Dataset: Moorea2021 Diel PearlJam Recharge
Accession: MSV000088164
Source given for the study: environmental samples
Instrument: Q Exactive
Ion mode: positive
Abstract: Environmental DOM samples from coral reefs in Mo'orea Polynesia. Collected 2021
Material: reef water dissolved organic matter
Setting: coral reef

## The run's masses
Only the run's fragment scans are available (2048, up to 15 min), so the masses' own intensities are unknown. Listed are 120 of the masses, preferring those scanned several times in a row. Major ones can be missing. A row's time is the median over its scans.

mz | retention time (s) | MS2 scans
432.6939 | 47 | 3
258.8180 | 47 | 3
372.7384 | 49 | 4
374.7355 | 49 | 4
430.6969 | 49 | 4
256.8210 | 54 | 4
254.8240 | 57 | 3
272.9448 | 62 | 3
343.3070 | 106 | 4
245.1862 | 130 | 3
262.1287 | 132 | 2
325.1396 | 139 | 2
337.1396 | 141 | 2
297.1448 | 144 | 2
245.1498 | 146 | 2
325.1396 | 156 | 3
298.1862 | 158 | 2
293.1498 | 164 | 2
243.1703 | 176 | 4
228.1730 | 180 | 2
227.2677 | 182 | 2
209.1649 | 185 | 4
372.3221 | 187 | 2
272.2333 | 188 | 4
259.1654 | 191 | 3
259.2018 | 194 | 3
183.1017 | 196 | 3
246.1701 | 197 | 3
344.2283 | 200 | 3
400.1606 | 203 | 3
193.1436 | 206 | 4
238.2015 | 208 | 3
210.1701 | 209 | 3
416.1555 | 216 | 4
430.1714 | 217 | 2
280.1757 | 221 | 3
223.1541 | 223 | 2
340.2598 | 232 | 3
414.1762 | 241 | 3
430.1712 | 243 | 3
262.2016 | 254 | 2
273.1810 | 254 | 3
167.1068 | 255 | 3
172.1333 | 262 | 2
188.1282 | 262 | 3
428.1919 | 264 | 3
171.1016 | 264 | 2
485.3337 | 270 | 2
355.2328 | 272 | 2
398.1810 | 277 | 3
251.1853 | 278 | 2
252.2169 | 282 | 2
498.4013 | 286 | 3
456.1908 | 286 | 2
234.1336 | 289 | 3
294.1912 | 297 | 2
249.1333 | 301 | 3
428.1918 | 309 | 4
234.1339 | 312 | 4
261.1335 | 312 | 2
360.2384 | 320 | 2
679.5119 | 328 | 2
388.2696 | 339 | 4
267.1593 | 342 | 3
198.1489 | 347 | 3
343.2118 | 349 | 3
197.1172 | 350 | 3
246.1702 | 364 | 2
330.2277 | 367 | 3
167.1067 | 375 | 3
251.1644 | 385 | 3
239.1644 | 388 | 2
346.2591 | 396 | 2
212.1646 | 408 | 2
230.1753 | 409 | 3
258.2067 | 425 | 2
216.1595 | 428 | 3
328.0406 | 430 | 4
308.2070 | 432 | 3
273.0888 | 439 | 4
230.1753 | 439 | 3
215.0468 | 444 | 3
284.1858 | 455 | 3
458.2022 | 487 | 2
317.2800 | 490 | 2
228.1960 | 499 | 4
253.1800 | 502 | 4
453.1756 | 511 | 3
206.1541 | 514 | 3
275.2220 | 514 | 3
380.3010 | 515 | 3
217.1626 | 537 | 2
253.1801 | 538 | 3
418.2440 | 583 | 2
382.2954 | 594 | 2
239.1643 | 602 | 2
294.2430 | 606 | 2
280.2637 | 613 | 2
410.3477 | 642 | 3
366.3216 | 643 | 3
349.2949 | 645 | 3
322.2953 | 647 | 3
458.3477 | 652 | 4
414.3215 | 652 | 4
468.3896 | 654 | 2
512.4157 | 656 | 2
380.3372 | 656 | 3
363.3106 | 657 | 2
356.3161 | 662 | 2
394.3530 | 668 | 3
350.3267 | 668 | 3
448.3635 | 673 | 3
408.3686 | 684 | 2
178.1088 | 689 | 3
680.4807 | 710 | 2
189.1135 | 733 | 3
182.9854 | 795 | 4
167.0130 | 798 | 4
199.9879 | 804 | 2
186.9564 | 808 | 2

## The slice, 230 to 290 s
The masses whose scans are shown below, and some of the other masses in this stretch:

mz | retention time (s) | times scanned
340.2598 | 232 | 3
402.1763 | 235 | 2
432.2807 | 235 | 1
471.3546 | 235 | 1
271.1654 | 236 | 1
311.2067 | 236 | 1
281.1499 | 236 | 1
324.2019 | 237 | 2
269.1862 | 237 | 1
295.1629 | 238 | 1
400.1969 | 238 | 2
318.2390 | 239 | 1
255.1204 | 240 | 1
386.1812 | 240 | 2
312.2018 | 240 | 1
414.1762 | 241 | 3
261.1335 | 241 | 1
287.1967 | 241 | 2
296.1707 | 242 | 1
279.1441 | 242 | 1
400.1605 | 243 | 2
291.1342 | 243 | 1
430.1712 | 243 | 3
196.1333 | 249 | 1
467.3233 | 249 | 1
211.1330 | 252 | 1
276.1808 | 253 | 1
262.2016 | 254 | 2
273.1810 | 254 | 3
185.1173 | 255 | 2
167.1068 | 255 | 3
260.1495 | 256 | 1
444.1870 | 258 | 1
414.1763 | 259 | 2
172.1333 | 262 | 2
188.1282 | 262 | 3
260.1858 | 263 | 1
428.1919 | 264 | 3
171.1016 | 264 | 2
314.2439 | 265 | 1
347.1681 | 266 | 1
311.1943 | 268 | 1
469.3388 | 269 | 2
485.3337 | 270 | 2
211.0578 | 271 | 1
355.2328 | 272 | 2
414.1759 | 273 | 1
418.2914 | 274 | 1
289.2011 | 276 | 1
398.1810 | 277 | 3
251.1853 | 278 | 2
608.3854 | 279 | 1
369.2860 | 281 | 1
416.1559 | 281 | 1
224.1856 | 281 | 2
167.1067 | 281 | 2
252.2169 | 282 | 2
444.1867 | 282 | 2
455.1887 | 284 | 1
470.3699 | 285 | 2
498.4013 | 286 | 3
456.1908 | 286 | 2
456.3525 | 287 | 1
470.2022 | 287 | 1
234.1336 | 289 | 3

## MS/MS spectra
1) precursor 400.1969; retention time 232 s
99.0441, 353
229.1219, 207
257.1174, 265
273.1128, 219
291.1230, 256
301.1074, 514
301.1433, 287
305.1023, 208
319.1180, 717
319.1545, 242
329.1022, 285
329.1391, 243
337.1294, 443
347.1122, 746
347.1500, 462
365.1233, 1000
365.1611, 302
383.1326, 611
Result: C19H30NO8+; most likely C19H26O8 as [M+NH4]+. No structure assigned.
Peaks:
99.0441 C5H7O2+
257.1174 C16H17O3+
273.1128 C16H17O4+
291.1230 C16H19O5+
301.1074 C17H17O5+
301.1433 C18H21O4+
305.1023 C16H17O6+
319.1180 C17H19O6+
319.1545 C18H23O5+
329.1391 C19H21O5+
337.1294 C17H21O7+
347.1500 C19H23O6+ (loss of 2 H2O + NH3)
365.1611 C19H25O7+ (loss of H2O + NH3)

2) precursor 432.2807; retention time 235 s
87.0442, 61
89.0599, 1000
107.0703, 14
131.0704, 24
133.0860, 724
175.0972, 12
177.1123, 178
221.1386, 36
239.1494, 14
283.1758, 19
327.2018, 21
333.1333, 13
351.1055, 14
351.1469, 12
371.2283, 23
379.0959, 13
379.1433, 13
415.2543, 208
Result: Likely Nonaethylene glycol, OCCOCCOCCOCCOCCOCCOCCOCCOCCO (C18H38O10, [M+NH4]+). Likely class: Organooxygen compounds.
Peaks:
87.0442 C4H7O2+
89.0599 C4H9O2+ (*CCOCCO)
133.0860 C6H13O3+ (*CCOCCOCCO)
177.1123 C8H17O4+ (*CCOCCOCCOCCO)
415.2543 C18H39O10+ (loss of NH3)
Chance of each structure for C18H38O10 [M+NH4]+:
0.88 Nonaethylene glycol, OCCOCCOCCOCCOCCOCCOCCOCCOCCO
0.12 not listed

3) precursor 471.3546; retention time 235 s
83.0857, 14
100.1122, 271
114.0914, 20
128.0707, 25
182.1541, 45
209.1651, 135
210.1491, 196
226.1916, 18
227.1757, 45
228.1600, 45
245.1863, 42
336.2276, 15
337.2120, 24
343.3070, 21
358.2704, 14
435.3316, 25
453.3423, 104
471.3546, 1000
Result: Tentatively NCCCCCCNC(=O)CCCCC(=O)NCCCCCCNC(=O)CCCCC(=O)O or a related isomer (C24H46N4O5, [M+H]+).
Peaks:
83.0857 C6H11+
100.1122 C6H14N+
114.0914 C6H12NO+
128.0707 C6H10NO2+
182.1541 C11H20NO+
209.1651 C12H21N2O+
210.1491 C12H20NO2+
226.1916 C12H24N3O+
227.1757 C12H23N2O2+
228.1600 C12H22NO3+
245.1863 C12H25N2O3+
343.3070 C18H39N4O2+
358.2704 C18H36N3O4+
435.3316 C24H43N4O3+ (loss of 2 H2O)
453.3423 C24H45N4O4+ (loss of H2O)
471.3546 C24H47N4O5+ (precursor)
Chance of each structure for C24H46N4O5 [M+H]+:
0.40 NCCCCCCNC(=O)CCCCC(=O)NCCCCCCNC(=O)CCCCC(=O)O
0.60 not listed

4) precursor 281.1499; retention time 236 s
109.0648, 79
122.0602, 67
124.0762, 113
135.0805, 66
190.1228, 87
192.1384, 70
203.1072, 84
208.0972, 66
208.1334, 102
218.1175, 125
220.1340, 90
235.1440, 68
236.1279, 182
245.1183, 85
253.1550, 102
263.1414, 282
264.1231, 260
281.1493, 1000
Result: Ion formula C14H21N2O4+; adduct and structure open.
Peaks:
109.0648 C7H9O+
122.0602 C7H8NO+
124.0762 C7H10NO+
135.0805 C9H11O+
190.1228 C12H16NO+ (loss of C2H5NO3)
192.1384 C12H18NO+ (loss of C2H3NO3)
203.1072 C13H15O2+ (loss of CH6N2O2)
208.0972 C11H14NO3+ (loss of C3H7NO)
208.1334 C12H18NO2+ (loss of C2H3NO2)
218.1175 C13H16NO2+ (loss of CH5NO2)
220.1340 C13H18NO2+ (loss of CH3NO2)
235.1440 C13H19N2O2+ (loss of CH2O2)
236.1279 C13H18NO3+ (loss of CH3NO)
253.1550 C13H21N2O3+ (loss of CO)
264.1231 C14H18NO4+ (loss of NH3)
281.1493 C14H21N2O4+ (precursor)

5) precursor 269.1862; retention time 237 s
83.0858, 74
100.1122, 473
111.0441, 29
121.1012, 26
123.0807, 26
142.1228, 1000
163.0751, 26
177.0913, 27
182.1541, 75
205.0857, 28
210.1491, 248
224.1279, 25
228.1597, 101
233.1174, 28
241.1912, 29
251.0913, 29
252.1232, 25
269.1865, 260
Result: Ion formula probably C14H25N2O3+. A better scan would help confirm this.
Peaks:
83.0858 C6H11+
100.1122 C6H14N+
142.1228 C8H16NO+
182.1541 C11H20NO+ (loss of C3H5NO2)
210.1491 C12H20NO2+ (loss of C2H5NO)
228.1597 C12H22NO3+ (loss of C2H3N)
269.1865 C14H25N2O3+ (precursor)

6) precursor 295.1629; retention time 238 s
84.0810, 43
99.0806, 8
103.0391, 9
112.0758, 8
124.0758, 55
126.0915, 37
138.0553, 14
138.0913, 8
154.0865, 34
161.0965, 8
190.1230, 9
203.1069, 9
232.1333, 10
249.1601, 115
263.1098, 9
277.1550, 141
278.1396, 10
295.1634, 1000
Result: Ion formula C13H24N2NaO4+; adduct and structure open. Another ion of the same compound would help confirm this.

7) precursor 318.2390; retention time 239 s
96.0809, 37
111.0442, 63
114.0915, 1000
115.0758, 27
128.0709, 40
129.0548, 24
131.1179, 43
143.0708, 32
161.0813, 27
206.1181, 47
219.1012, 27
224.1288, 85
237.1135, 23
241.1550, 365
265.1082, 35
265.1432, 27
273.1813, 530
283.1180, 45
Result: C15H32N3O4+; most likely C15H28N2O4 as [M+NH4]+. No structure assigned.
Peaks:
111.0442 C6H7O2+
114.0915 C6H12NO+
128.0709 C6H10NO2+
131.1179 C6H15N2O+
241.1550 C12H21N2O3+
273.1813 C13H25N2O4+ (loss of C2H7N)

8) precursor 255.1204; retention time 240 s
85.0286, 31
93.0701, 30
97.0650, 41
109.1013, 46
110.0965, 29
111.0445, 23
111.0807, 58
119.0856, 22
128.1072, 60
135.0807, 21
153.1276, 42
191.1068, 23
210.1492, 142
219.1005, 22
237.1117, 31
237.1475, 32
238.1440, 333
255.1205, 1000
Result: Ion formula C11H20NaO5+; adduct and structure open. Another ion of the same compound would help confirm this.

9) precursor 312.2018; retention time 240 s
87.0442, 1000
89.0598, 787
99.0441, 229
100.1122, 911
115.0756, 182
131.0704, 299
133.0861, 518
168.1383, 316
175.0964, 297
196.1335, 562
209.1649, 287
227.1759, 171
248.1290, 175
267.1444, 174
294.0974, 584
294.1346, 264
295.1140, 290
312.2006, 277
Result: Ion formula probably C13H30NO7+.
Peaks:
87.0442 C4H7O2+
89.0598 C4H9O2+
99.0441 C5H7O2+
115.0756 C6H11O2+
131.0704 C6H11O3+
133.0861 C6H13O3+
168.1383 C10H18NO+
196.1335 C11H18NO2+
267.1444 C11H23O7+ (loss of C2H7N)
312.2006 C13H30NO7+ (precursor)

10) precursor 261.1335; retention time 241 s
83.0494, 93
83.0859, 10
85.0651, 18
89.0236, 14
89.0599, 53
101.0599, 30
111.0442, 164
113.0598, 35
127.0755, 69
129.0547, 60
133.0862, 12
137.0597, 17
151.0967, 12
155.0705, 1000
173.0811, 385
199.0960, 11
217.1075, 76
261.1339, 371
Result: Reads as magnesium adduct ion (MgC12H19N3O2+).

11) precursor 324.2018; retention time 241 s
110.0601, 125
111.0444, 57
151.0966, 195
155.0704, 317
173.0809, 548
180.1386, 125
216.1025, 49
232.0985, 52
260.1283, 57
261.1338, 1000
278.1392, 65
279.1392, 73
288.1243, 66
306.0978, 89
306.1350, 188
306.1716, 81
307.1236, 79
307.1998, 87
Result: Tentatively 6-[2-[2-(2-ethoxyethoxy)ethoxy]ethoxy]-6-oxohexanoic acid, CCOCCOCCOCCOC(=O)CCCCC(=O)O or a related isomer (C14H26O7, [M+NH4]+).
Peaks:
111.0444 C6H7O2+
151.0966 C6H15O4+
155.0704 C8H11O3+
173.0809 C8H13O4+
180.1386 C11H18NO+
261.1338 C12H21O6+

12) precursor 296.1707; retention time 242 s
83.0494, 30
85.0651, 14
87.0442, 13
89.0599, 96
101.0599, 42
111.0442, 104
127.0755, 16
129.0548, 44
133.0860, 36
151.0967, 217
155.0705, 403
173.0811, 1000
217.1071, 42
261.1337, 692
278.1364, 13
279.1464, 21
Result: Ion formula C12H26NO7+; adduct and structure open.
Peaks:
89.0599 C4H9O2+
101.0599 C5H9O2+
111.0442 C6H7O2+
129.0548 C6H9O3+
151.0967 C6H15O4+
155.0705 C8H11O3+
217.1071 C10H17O5+
261.1337 C12H21O6+ (loss of H2O + NH3)

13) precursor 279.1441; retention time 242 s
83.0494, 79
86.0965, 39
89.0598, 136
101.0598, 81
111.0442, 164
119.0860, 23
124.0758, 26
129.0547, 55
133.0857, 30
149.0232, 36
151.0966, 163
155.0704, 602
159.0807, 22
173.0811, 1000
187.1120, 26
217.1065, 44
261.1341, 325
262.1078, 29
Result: Tentatively 6-[2-[2-(2-hydroxyethoxy)ethoxy]ethoxy]-6-oxohexanoic acid, O=C(O)CCCCC(=O)OCCOCCOCCO or a related isomer (C12H22O7, [M+H]+).
Peaks:
83.0494 C5H7O+
89.0598 C4H9O2+
101.0598 C5H9O2+
111.0442 C6H7O2+
129.0547 C6H9O3+
151.0966 C6H15O4+
173.0811 C8H13O4+
217.1065 C10H17O5+ (loss of C2H6O2)
261.1341 C12H21O6+ (loss of H2O)
Chance of each structure for C12H22O7 [M+H]+:
0.27 6-[2-[2-(2-hydroxyethoxy)ethoxy]ethoxy]-6-oxohexanoic acid, O=C(O)CCCCC(=O)OCCOCCOCCO
0.73 not listed

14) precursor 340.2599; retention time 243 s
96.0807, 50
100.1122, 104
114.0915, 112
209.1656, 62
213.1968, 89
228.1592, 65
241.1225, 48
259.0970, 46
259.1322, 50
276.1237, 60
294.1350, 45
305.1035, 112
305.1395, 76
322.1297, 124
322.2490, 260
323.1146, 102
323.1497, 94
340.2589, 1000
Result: Ion formula C18H34N3O3+; adduct and structure open. A better scan would help confirm this.

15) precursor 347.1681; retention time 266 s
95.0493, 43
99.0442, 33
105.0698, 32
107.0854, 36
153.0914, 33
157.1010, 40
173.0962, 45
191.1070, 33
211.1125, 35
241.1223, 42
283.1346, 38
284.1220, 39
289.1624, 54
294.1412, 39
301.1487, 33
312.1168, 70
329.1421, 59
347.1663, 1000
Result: C14H28NaO8+; most likely C14H28O8 as [M+Na]+. No structure assigned. Another ion of the same compound would help confirm this.
Peaks:
95.0493 C6H7O+
99.0442 C5H7O2+
105.0698 C8H9+
107.0854 C8H11+
153.0914 C9H13O2+
157.1010 C12H13+
173.0962 C12H13O+
191.1070 C12H15O2+
289.1624 C12H26NaO6+ (loss of C2H2O2)
347.1663 C14H28NaO8+ (precursor)

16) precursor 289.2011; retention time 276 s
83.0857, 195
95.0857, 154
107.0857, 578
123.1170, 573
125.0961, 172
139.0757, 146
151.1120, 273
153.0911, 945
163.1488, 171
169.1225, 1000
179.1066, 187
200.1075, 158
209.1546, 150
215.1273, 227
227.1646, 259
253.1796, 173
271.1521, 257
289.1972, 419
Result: C15H29O5+; most likely C15H28O5 as [M+H]+. No structure assigned.
Peaks:
83.0857 C6H11+
95.0857 C7H11+
107.0857 C8H11+
123.1170 C9H15+
125.0961 C8H13O+
139.0757 C8H11O2+
151.1120 C10H15O+
153.0911 C9H13O2+
163.1488 C12H19+
169.1225 C10H17O2+
209.1546 C13H21O2+
215.1273 C11H19O4+ (loss of C4H10O)
227.1646 C13H23O3+ (loss of C2H6O2)
253.1796 C15H25O3+ (loss of 2 H2O)

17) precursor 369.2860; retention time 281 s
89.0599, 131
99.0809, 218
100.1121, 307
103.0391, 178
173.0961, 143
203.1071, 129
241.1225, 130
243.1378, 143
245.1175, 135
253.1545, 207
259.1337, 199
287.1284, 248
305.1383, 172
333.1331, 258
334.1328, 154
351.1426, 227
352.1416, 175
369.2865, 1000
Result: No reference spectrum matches. No formula scored well. Fragments with one fitting formula: 103.0391 C4H7O3+, 100.1121 C6H14N+, 99.0809 C6H11O+, 89.0599 C4H9O2+.

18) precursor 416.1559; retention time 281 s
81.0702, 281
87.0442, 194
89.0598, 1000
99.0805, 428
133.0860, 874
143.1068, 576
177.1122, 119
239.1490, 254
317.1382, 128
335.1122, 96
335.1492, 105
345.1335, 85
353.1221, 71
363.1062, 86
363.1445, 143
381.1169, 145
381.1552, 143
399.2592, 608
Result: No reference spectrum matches. No formula scored well. Fragments with one fitting formula: 143.1068 C8H15O2+, 133.0860 C6H13O3+, 99.0805 C6H11O+, 89.0598 C4H9O2+, 87.0442 C4H7O2+, 81.0702 C6H9+.

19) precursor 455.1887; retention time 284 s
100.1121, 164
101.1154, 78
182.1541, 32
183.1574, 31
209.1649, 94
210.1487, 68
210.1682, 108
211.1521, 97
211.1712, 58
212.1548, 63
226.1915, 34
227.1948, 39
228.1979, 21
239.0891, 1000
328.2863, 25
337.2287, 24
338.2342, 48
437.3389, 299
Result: Likely Lactone G (AA-DEG), O=C1CCCCC(=O)OCCOCCO1 (C10H16O5, [2M+Na]+). Another ion of the same compound would help confirm this.
Peaks:
239.0891 C10H16NaO5+

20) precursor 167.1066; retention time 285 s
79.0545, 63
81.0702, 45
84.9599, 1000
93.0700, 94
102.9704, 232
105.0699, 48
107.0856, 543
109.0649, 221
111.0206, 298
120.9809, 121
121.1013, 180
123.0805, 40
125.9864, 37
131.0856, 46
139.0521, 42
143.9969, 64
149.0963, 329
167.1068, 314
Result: Ion formula C10H15O2+; adduct and structure open.

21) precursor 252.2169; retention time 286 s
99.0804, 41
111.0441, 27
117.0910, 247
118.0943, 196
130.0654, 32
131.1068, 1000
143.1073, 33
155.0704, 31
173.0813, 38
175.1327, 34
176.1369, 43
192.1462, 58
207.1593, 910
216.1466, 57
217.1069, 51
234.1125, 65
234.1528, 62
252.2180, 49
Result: C12H30NO4+; most likely C12H26O4 as [M+NH4]+. No structure assigned.
Peaks:
99.0804 C6H11O+
117.0910 C6H13O2+
131.1068 C7H15O2+
207.1593 C10H23O4+ (loss of C2H7N)
252.2180 C12H30NO4+ (precursor)

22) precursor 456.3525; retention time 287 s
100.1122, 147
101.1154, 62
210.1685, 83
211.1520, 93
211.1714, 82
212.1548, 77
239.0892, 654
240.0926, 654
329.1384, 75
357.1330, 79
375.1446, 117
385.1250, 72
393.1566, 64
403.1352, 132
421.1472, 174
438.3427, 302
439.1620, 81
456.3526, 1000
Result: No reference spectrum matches. No formula scored well. Precursor loses H2O to 438.3427. Fragments with one fitting formula: 100.1122 C6H14N+.

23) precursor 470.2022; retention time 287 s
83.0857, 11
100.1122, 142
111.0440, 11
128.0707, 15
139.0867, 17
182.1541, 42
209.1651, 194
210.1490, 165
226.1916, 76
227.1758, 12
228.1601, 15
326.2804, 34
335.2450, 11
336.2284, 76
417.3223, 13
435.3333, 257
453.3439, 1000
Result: Ion formula C22H32NO10+; adduct and structure open. A better scan would help confirm this. Some main peaks are unassigned, so the spectrum may be mixed.

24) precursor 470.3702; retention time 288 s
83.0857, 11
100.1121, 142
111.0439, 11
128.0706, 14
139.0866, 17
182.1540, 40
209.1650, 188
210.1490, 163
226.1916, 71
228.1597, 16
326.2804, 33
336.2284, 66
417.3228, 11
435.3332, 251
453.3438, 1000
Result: Tentatively O=C1CCCCC(=O)NCCCCCCNC(=O)CCCCC(=O)NCCCCCCN1 (C24H44N4O4, [M+NH4]+). Likely class: Lactams.
Peaks:
100.1121 C6H14N+
209.1650 C12H21N2O+
210.1490 C12H20NO2+
226.1916 C12H24N3O+
435.3332 C24H43N4O3+ (loss of H2O + NH3)
453.3438 C24H45N4O4+ (loss of NH3)
Chance of each structure for C24H44N4O4 [M+NH4]+:
0.68 O=C1CCCCC(=O)NCCCCCCNC(=O)CCCCC(=O)NCCCCCCN1
0.32 not listed

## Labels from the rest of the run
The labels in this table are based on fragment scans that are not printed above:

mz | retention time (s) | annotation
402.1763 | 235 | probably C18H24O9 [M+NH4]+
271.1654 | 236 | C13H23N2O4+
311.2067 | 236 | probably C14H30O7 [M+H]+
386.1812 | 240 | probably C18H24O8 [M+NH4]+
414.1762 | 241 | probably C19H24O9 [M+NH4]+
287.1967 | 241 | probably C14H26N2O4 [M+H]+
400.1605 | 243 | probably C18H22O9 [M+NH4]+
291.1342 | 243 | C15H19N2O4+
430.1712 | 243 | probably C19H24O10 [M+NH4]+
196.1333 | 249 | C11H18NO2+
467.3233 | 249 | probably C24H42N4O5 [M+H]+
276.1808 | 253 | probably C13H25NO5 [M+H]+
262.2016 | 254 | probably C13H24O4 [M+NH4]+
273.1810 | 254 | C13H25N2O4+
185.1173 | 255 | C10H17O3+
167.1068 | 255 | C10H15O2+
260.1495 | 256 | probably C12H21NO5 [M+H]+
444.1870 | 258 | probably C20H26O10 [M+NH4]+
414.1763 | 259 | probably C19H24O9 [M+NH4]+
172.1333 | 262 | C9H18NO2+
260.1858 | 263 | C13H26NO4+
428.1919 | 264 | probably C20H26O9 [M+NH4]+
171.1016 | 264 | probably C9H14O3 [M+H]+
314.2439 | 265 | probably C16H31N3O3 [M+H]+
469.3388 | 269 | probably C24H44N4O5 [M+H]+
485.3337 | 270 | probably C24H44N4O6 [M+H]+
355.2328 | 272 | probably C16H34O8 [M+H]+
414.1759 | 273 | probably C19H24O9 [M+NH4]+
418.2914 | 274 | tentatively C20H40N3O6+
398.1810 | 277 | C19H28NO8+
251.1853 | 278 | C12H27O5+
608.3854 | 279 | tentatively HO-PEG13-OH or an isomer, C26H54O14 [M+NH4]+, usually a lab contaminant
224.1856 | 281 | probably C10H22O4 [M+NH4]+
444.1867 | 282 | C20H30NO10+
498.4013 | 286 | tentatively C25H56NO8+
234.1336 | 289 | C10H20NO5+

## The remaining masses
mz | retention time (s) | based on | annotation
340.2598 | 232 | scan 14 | probably C18H34N3O3+
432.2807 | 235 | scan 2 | likely Nonaethylene glycol, C18H38O10 [M+NH4]+, usually a lab contaminant
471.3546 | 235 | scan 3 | tentatively NCCCCCCNC(=O)CCCCC(=O)NCCCCCCNC(=O)CCCCC(=O)O or an isomer, C24H46N4O5 [M+H]+, usually a lab contaminant
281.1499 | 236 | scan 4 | C14H21N2O4+
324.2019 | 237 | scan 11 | tentatively 6-[2-[2-(2-ethoxyethoxy)ethoxy]ethoxy]-6-oxohexanoic acid or an isomer, C14H26O7 [M+NH4]+, usually a lab contaminant
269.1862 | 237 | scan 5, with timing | probably [M+H-H2O]+ of the molecule that gives 287.1967 (C14H26N2O4)
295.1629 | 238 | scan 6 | probably C13H24N2NaO4+
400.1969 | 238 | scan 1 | probably C19H26O8 [M+NH4]+
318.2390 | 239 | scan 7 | probably C15H28N2O4 [M+NH4]+
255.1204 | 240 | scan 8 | probably C11H20NaO5+
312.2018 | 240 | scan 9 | tentatively C13H30NO7+
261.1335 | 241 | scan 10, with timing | probably [M+H-H2O]+ of the molecule that gives 279.1441 (C12H22O7), usually a lab contaminant
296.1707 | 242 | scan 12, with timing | probably [M+NH4]+ of the molecule that gives 279.1441 (C12H22O7), usually a lab contaminant
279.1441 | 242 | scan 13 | tentatively 6-[2-[2-(2-hydroxyethoxy)ethoxy]ethoxy]-6-oxohexanoic acid or an isomer, C12H22O7 [M+H]+, usually a lab contaminant
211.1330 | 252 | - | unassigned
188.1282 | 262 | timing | probably [M+NH4]+ of the molecule that gives 171.1016 (C9H14O3)
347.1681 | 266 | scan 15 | probably C14H28O8 [M+Na]+
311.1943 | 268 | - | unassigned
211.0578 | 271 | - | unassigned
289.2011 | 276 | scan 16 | probably C15H28O5 [M+H]+
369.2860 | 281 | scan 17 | unassigned
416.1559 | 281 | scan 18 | unassigned
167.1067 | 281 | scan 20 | probably C10H15O2+
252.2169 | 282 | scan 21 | probably C12H26O4 [M+NH4]+
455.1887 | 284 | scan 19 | likely Lactone G (AA-DEG), C10H16O5 [2M+Na]+, usually a lab contaminant
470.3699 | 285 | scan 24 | tentatively O=C1CCCCC(=O)NCCCCCCNC(=O)CCCCC(=O)NCCCCCCN1, C24H44N4O4 [M+NH4]+, usually a lab contaminant
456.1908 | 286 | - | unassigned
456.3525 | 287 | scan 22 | unassigned
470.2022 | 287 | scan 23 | probably C22H32NO10+ (the spectrum may be mixed)

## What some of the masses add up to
- At 241 s, 2 masses probably come from one molecule, C14H26N2O4: 287.1967 [M+H]+ and 269.1862 [M+H-H2O]+.
- At 242 s, 3 masses probably come from one molecule, tentatively 6-[2-[2-(2-hydroxyethoxy)ethoxy]ethoxy]-6-oxohexanoic acid or an isomer (C12H22O7), usually a lab contaminant: 279.1441 [M+H]+, 296.1707 [M+NH4]+ and 261.1335 [M+H-H2O]+.
- At 264 s, 2 masses probably come from one molecule, C9H14O3: 171.1016 [M+H]+ and 188.1282 [M+NH4]+.